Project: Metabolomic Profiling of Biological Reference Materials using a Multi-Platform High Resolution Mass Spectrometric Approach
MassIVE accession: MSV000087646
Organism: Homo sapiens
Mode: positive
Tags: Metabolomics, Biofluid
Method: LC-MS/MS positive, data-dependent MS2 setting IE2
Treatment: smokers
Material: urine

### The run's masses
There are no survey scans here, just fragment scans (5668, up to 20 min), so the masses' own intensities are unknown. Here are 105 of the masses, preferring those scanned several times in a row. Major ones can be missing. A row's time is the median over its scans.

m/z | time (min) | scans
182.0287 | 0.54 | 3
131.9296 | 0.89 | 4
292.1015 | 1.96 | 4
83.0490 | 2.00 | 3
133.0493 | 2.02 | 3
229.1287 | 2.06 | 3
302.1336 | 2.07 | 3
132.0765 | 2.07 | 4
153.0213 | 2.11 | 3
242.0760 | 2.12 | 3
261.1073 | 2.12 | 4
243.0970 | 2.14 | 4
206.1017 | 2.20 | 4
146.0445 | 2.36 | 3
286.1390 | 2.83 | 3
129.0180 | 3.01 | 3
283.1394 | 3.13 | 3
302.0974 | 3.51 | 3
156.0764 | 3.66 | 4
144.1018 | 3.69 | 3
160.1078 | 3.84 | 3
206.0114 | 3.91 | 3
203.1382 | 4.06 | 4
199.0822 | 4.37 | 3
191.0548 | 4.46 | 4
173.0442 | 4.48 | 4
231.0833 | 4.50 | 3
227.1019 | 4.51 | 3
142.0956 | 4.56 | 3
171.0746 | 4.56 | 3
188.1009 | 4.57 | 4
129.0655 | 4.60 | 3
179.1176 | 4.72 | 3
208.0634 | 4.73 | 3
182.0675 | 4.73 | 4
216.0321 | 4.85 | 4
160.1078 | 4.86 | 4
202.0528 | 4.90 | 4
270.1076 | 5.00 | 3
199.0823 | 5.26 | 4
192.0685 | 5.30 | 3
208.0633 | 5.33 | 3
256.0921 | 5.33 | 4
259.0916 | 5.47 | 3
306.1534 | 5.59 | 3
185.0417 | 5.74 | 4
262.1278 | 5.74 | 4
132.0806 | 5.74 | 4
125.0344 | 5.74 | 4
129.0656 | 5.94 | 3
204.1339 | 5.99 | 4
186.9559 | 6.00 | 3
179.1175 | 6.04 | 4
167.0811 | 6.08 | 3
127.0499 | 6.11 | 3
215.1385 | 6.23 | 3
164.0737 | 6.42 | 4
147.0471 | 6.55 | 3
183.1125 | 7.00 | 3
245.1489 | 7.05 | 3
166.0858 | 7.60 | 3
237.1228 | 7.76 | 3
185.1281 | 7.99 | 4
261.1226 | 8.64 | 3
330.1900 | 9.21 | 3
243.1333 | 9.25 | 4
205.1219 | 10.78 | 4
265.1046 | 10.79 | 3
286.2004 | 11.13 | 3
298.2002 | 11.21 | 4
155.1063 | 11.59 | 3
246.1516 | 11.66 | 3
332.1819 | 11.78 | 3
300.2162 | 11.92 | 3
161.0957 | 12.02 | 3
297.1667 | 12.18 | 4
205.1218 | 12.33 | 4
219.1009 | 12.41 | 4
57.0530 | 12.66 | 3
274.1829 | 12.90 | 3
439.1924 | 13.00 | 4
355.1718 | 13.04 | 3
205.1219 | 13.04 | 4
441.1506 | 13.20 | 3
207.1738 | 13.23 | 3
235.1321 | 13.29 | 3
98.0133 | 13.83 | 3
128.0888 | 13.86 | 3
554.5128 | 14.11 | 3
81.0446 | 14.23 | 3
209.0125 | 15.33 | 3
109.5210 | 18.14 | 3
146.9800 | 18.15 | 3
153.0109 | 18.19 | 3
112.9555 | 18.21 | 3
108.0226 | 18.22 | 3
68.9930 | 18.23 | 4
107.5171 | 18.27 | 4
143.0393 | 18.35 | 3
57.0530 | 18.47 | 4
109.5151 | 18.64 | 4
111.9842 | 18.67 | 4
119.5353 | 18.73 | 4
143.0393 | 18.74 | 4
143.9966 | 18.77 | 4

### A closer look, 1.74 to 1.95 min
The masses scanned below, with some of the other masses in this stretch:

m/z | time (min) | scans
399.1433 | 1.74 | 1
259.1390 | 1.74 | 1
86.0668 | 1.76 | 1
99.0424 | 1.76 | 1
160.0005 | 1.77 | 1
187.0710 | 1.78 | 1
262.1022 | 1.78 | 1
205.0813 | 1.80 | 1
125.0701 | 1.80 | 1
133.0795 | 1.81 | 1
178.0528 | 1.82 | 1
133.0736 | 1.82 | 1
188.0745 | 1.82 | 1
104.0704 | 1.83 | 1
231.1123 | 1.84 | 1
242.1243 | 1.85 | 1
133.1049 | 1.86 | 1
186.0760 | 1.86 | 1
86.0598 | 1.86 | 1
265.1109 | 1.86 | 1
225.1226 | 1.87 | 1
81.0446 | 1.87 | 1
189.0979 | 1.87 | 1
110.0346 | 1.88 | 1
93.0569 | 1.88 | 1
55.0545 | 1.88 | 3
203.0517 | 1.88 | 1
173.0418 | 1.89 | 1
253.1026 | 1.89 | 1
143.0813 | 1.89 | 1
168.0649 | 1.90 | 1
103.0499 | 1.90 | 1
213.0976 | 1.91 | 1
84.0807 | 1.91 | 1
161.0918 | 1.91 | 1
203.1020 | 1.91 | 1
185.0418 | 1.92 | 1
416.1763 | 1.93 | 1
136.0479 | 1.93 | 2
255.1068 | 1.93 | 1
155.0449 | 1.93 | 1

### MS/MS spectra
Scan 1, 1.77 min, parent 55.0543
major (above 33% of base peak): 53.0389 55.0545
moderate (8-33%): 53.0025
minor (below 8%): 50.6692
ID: Ion formula C4H7+; adduct and structure open. Another ion of the same compound would help confirm this.

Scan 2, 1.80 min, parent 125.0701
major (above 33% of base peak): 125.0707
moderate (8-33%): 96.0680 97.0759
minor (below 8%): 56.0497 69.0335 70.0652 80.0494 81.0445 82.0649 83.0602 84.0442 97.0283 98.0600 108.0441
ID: Ion formula C6H9N2O+; adduct and structure open. Estimated probability 1.00.
Peak formulas, by exact mass: 56.0497: C3H6N+ (loss of C3H3NO) | 69.0335: C4H5O+ (loss of C2H4N2) | 80.0494: C5H6N+ (loss of CH3NO) | 81.0445: C4H5N2+ (loss of C2H4O) | 82.0649: C5H8N+ (loss of HNCO) | 83.0602: C4H7N2+ (loss of C2H2O) | 84.0442: C4H6NO+ (loss of C2H3N) | 97.0759: C5H9N2+ (loss of CO) | 98.0600: C5H8NO+ (loss of HCN) | 108.0441: C6H6NO+ (loss of NH3) | 125.0707: C6H9N2O+ (precursor)

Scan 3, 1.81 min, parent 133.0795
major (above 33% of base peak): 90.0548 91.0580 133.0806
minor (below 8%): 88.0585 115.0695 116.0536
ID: Ion formula probably C4H10N3O2+. The selected precursor is its M+1 isotope peak.

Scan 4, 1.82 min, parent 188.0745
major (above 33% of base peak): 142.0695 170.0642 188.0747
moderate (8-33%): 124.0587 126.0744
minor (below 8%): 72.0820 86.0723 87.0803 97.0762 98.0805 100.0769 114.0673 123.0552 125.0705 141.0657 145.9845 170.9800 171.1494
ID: Ion formula C7H11N2O4+; adduct and structure open. The selected precursor is its M+1 isotope peak.

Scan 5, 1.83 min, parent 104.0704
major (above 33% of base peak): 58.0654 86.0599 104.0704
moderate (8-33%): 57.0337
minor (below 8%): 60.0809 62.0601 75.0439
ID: [M+H]+ of C4H9NO2; best candidate, uncertain: 3-aminoisobutanoic acid, CC(CN)C(=O)O. Estimated probability 0.70.
Peak formulas, by exact mass: 57.0337: C3H5O+ (loss of CH5NO) | 58.0654: C3H8N+ (loss of CH2O2) | 60.0809: C3H10N+ (loss of CO2) | 62.0601: C2H8NO+ (loss of C2H2O) | 75.0439: C3H7O2+ (loss of CH3N) | 86.0599: C4H8NO+ (loss of H2O) | 104.0704: C4H10NO2+ (precursor)
Chance of each structure for C4H9NO2 [M+H]+: 3-aminoisobutanoic acid, CC(CN)C(=O)O, p=0.70 | not listed, p=0.30

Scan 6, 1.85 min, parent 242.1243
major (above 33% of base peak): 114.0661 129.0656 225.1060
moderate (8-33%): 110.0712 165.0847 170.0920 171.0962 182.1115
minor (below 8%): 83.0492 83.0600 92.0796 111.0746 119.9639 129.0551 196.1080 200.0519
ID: Ion C9H16N5O3+, likely [M+H]+ of C9H15N5O3; structure open. Estimated probability 0.79.
Peak formulas, by exact mass: 83.0492: C5H7O+ | 83.0600: C4H7N2+ | 110.0712: C5H8N3+ | 114.0661: C4H8N3O+ | 129.0551: C6H9O3+ | 129.0656: C5H9N2O2+ | 170.0920: C7H12N3O2+ (loss of C2H4N2O)

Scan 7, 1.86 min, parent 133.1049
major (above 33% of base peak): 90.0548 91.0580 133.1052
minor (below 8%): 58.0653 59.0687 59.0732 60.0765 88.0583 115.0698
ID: Ion formula C6H14NO2+; adduct and structure open. The selected precursor is its M+1 isotope peak.

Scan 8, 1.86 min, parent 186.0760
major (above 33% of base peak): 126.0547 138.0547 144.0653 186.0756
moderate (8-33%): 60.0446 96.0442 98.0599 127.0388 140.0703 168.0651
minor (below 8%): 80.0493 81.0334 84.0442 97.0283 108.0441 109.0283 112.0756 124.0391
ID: Ion formula C8H12NO4+; adduct and structure open. Estimated probability 1.00.
Peak formulas, by exact mass: 60.0446: C2H6NO+ | 84.0442: C4H6NO+ | 96.0442: C5H6NO+ (loss of C3H6O3) | 97.0283: C5H5O2+ (loss of C3H7NO2) | 98.0599: C5H8NO+ (loss of C3H4O3) | 109.0283: C6H5O2+ (loss of C2H7NO2) | 126.0547: C6H8NO2+ (loss of C2H4O2) | 127.0388: C6H7O3+ (loss of C2H5NO) | 138.0547: C7H8NO2+ (loss of CH4O2) | 140.0703: C7H10NO2+ (loss of CH2O2) | 144.0653: C6H10NO3+ (loss of C2H2O) | 168.0651: C8H10NO3+ (loss of H2O) | 186.0756: C8H12NO4+ (precursor)

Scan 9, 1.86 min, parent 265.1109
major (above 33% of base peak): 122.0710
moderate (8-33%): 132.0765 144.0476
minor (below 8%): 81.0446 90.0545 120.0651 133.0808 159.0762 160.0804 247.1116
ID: Ion formula C12H17N4OS+; adduct and structure open. This scan alone may not settle the call. Estimated probability 0.93.
Peak formulas, by exact mass: 122.0710: C6H8N3+ | 144.0476: C6H10NOS+

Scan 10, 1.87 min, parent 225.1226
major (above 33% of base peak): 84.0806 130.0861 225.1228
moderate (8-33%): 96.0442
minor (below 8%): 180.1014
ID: Ion formula C11H17N2O3+; adduct and structure open. Estimated probability 1.00.
Peak formulas, by exact mass: 84.0806: C5H10N+ | 96.0442: C5H6NO+ | 130.0861: C6H12NO2+ (loss of C5H5NO) | 225.1228: C11H17N2O3+ (precursor)

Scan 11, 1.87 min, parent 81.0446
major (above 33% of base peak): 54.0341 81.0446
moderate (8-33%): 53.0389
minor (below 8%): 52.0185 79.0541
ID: Ion C4H5N2+, likely [M+H]+ of C4H4N2; structure open. Estimated probability 0.90.
Peak formulas, by exact mass: 52.0185: C3H2N+ (loss of CH3N) | 54.0341: C3H4N+ (loss of HCN) | 81.0446: C4H5N2+ (precursor)
Chance of each structure for C4H4N2 [M+H]+: Pyridazine, c1ccnnc1, p=0.14 | Pyrimidine, c1cncnc1, p=0.09 | Pyrazine, c1cnccn1, p=0.07 | not listed, p=0.70

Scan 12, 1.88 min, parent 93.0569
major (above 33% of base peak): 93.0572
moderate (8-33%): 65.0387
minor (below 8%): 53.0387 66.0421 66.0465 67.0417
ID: Precursor loses HCN to 66.0465. Low-mass fragments fit 65.0387 C5H5+.

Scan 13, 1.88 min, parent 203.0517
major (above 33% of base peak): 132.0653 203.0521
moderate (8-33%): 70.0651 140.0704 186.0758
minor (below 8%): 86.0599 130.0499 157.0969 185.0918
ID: Low-mass fragments fit 130.0499 C5H8NO3+.

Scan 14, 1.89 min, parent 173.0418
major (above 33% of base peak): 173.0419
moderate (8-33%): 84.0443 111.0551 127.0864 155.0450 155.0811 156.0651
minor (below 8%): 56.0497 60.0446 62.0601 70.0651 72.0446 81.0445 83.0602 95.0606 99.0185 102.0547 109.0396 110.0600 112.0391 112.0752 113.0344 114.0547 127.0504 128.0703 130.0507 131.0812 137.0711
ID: Low-mass fragments fit 127.0504 C5H7N2O2+, 113.0344 C4H5N2O2+, 109.0396 C5H5N2O+, 99.0185 C3H3N2O2+, 81.0445 C4H5N2+.

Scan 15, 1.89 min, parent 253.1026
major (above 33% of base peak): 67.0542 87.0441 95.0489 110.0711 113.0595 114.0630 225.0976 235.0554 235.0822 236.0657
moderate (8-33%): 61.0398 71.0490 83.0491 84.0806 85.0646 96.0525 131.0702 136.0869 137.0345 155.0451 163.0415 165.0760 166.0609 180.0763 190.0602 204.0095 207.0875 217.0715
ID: Ion formula probably C8H17N2O7+. Another ion of the same compound would help confirm this.

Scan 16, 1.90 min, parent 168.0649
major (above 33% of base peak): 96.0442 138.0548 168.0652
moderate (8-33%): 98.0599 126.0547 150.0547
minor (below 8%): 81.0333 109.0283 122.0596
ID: Ion formula C8H10NO3+; adduct and structure open. Estimated probability 1.00.
Peak formulas, by exact mass: 96.0442: C5H6NO+ (loss of C3H4O2) | 98.0599: C5H8NO+ (loss of C3H2O2) | 122.0596: C7H8NO+ (loss of CH2O2) | 126.0547: C6H8NO2+ (loss of C2H2O) | 138.0548: C7H8NO2+ (loss of CH2O) | 150.0547: C8H8NO2+ (loss of H2O) | 168.0652: C8H10NO3+ (precursor)

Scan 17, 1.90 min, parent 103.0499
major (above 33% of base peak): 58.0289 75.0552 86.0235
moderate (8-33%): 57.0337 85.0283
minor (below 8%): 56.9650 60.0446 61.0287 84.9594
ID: [M+H]+ of C3H6N2O2; a weak lead is Cycloserine, NC1CONC1=O or something close to it. Estimated probability 0.65. Likely class: Carboxylic acids and derivatives.
Peak formulas, by exact mass: 58.0289: C2H4NO+ (loss of CH3NO) | 60.0446: C2H6NO+ (loss of HNCO) | 75.0552: C2H7N2O+ (loss of CO) | 86.0235: C3H4NO2+ (loss of NH3)
Chance of each structure for C3H6N2O2 [M+H]+: Cycloserine, NC1CONC1=O, p=0.48 | 2-formamidoacetamide, NC(=O)CNC=O, p=0.17 | N-(formamidomethyl)formamide, O=CNCNC=O, p=0.04 | not listed, p=0.31

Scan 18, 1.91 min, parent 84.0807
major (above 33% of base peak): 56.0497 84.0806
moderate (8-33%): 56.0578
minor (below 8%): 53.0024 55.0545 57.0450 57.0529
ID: Ion formula probably C5H10N+. May be an in-source fragment. Estimated probability 0.84.
Peak formulas, by exact mass: 55.0545: C4H7+ (loss of CH3N) | 56.0497: C3H6N+ (loss of C2H4) | 84.0806: C5H10N+ (precursor)

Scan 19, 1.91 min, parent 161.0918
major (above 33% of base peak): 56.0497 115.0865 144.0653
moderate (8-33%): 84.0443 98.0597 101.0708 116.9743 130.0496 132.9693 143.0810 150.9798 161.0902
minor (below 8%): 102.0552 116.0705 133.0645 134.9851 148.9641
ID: [M+H]+ of C6H12N2O3; best candidate, uncertain: N5-methylglutamine, CNC(=O)CCC(N)C(=O)O. Estimated probability 0.62. Likely class: Carboxylic acids and derivatives.
Peak formulas, by exact mass: 56.0497: C3H6N+ | 84.0443: C4H6NO+ (loss of C2H7NO2) | 98.0597: C5H8NO+ (loss of CH5NO2) | 101.0708: C4H9N2O+ (loss of C2H4O2) | 102.0552: C4H8NO2+ (loss of C2H5NO) | 115.0865: C5H11N2O+ (loss of CH2O2) | 116.0705: C5H10NO2+ (loss of CH3NO) | 130.0496: C5H8NO3+ (loss of CH5N) | 143.0810: C6H11N2O2+ (loss of H2O) | 144.0653: C6H10NO3+ (loss of NH3) | 161.0902: C6H13N2O3+ (precursor)
Chance of each structure for C6H12N2O3 [M+H]+: N5-methylglutamine, CNC(=O)CCC(N)C(=O)O, p=0.62 | not listed, p=0.38

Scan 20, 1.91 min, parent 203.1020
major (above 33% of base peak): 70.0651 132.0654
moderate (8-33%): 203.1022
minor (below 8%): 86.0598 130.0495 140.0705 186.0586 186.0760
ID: Likely H-Ala-Hyp-OH, CC(N)C(=O)N1CC(O)CC1C(=O)O or a close isomer (C8H14N2O4, [M+H]+). Estimated probability 0.70.
Peak formulas, by exact mass: 70.0651: C4H8N+ | 86.0598: C4H8NO+ | 132.0654: C5H10NO3+ (loss of C3H5NO) | 140.0705: C7H10NO2+ (loss of CH5NO2) | 203.1022: C8H15N2O4+ (precursor)

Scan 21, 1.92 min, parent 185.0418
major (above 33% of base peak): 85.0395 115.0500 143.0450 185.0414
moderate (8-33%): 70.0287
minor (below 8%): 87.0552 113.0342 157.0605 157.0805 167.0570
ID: Ion formula probably C6H10NaO5+. This scan alone may not settle the call. Some main peaks are unassigned, so the spectrum may be mixed.

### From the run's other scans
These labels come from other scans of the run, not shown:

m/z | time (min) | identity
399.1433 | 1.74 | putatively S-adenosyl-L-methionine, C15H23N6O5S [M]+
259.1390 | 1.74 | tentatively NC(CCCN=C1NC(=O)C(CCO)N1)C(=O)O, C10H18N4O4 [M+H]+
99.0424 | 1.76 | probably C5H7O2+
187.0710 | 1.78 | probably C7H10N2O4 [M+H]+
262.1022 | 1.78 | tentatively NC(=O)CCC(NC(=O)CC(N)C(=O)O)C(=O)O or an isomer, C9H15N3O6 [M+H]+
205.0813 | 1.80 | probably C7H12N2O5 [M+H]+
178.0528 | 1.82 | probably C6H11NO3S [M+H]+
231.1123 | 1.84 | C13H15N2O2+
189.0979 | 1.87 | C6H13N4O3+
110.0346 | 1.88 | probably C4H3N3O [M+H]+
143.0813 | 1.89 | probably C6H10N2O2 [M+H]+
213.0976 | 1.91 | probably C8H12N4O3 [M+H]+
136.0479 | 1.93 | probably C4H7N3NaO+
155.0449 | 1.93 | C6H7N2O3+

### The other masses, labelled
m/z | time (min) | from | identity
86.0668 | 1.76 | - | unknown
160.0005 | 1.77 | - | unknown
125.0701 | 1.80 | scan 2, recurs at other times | C6H9N2O+ (perhaps background, or a peak's tail)
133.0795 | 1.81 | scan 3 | perhaps an isotope peak of C4H10N3O2+
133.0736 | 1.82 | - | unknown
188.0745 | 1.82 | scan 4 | perhaps an isotope peak of C7H11N2O4+
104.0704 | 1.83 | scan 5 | tentatively 3-aminoisobutanoic acid, C4H9NO2 [M+H]+
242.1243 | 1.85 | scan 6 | probably C9H15N5O3 [M+H]+
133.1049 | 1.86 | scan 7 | perhaps an isotope peak of C6H14NO2+
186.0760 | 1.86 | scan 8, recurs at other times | C8H12NO4+ (perhaps background, or a peak's tail)
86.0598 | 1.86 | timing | probably [M+H-H2O]+ of the molecule that gives 104.0704 (tentatively 3-aminoisobutanoic acid)
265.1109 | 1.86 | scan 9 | probably C12H17N4OS+
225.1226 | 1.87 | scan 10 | C11H17N2O3+
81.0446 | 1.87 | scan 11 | probably C4H4N2 [M+H]+
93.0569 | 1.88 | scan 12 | unknown
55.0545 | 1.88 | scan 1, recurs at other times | probably C4H7+ (perhaps background, or a peak's tail)
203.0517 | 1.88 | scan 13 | unknown
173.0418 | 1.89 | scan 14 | unknown
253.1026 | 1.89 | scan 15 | tentatively C8H17N2O7+
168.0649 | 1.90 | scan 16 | C8H10NO3+
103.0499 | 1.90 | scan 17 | tentatively Cycloserine or an isomer, C3H6N2O2 [M+H]+
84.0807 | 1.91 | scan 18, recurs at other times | tentatively C5H10N+ (perhaps background, or a peak's tail)
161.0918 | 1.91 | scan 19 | tentatively N5-methylglutamine, C6H12N2O3 [M+H]+
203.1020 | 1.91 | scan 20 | likely H-Ala-Hyp-OH or an isomer, C8H14N2O4 [M+H]+
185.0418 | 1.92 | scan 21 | tentatively C6H10NaO5+ (the spectrum may be mixed)
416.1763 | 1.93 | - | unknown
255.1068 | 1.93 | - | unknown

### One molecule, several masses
- At 1.83 min, 2 masses probably come from one molecule, tentatively 3-aminoisobutanoic acid (C4H9NO2): 104.0704 [M+H]+ and 86.0598 [M+H-H2O]+.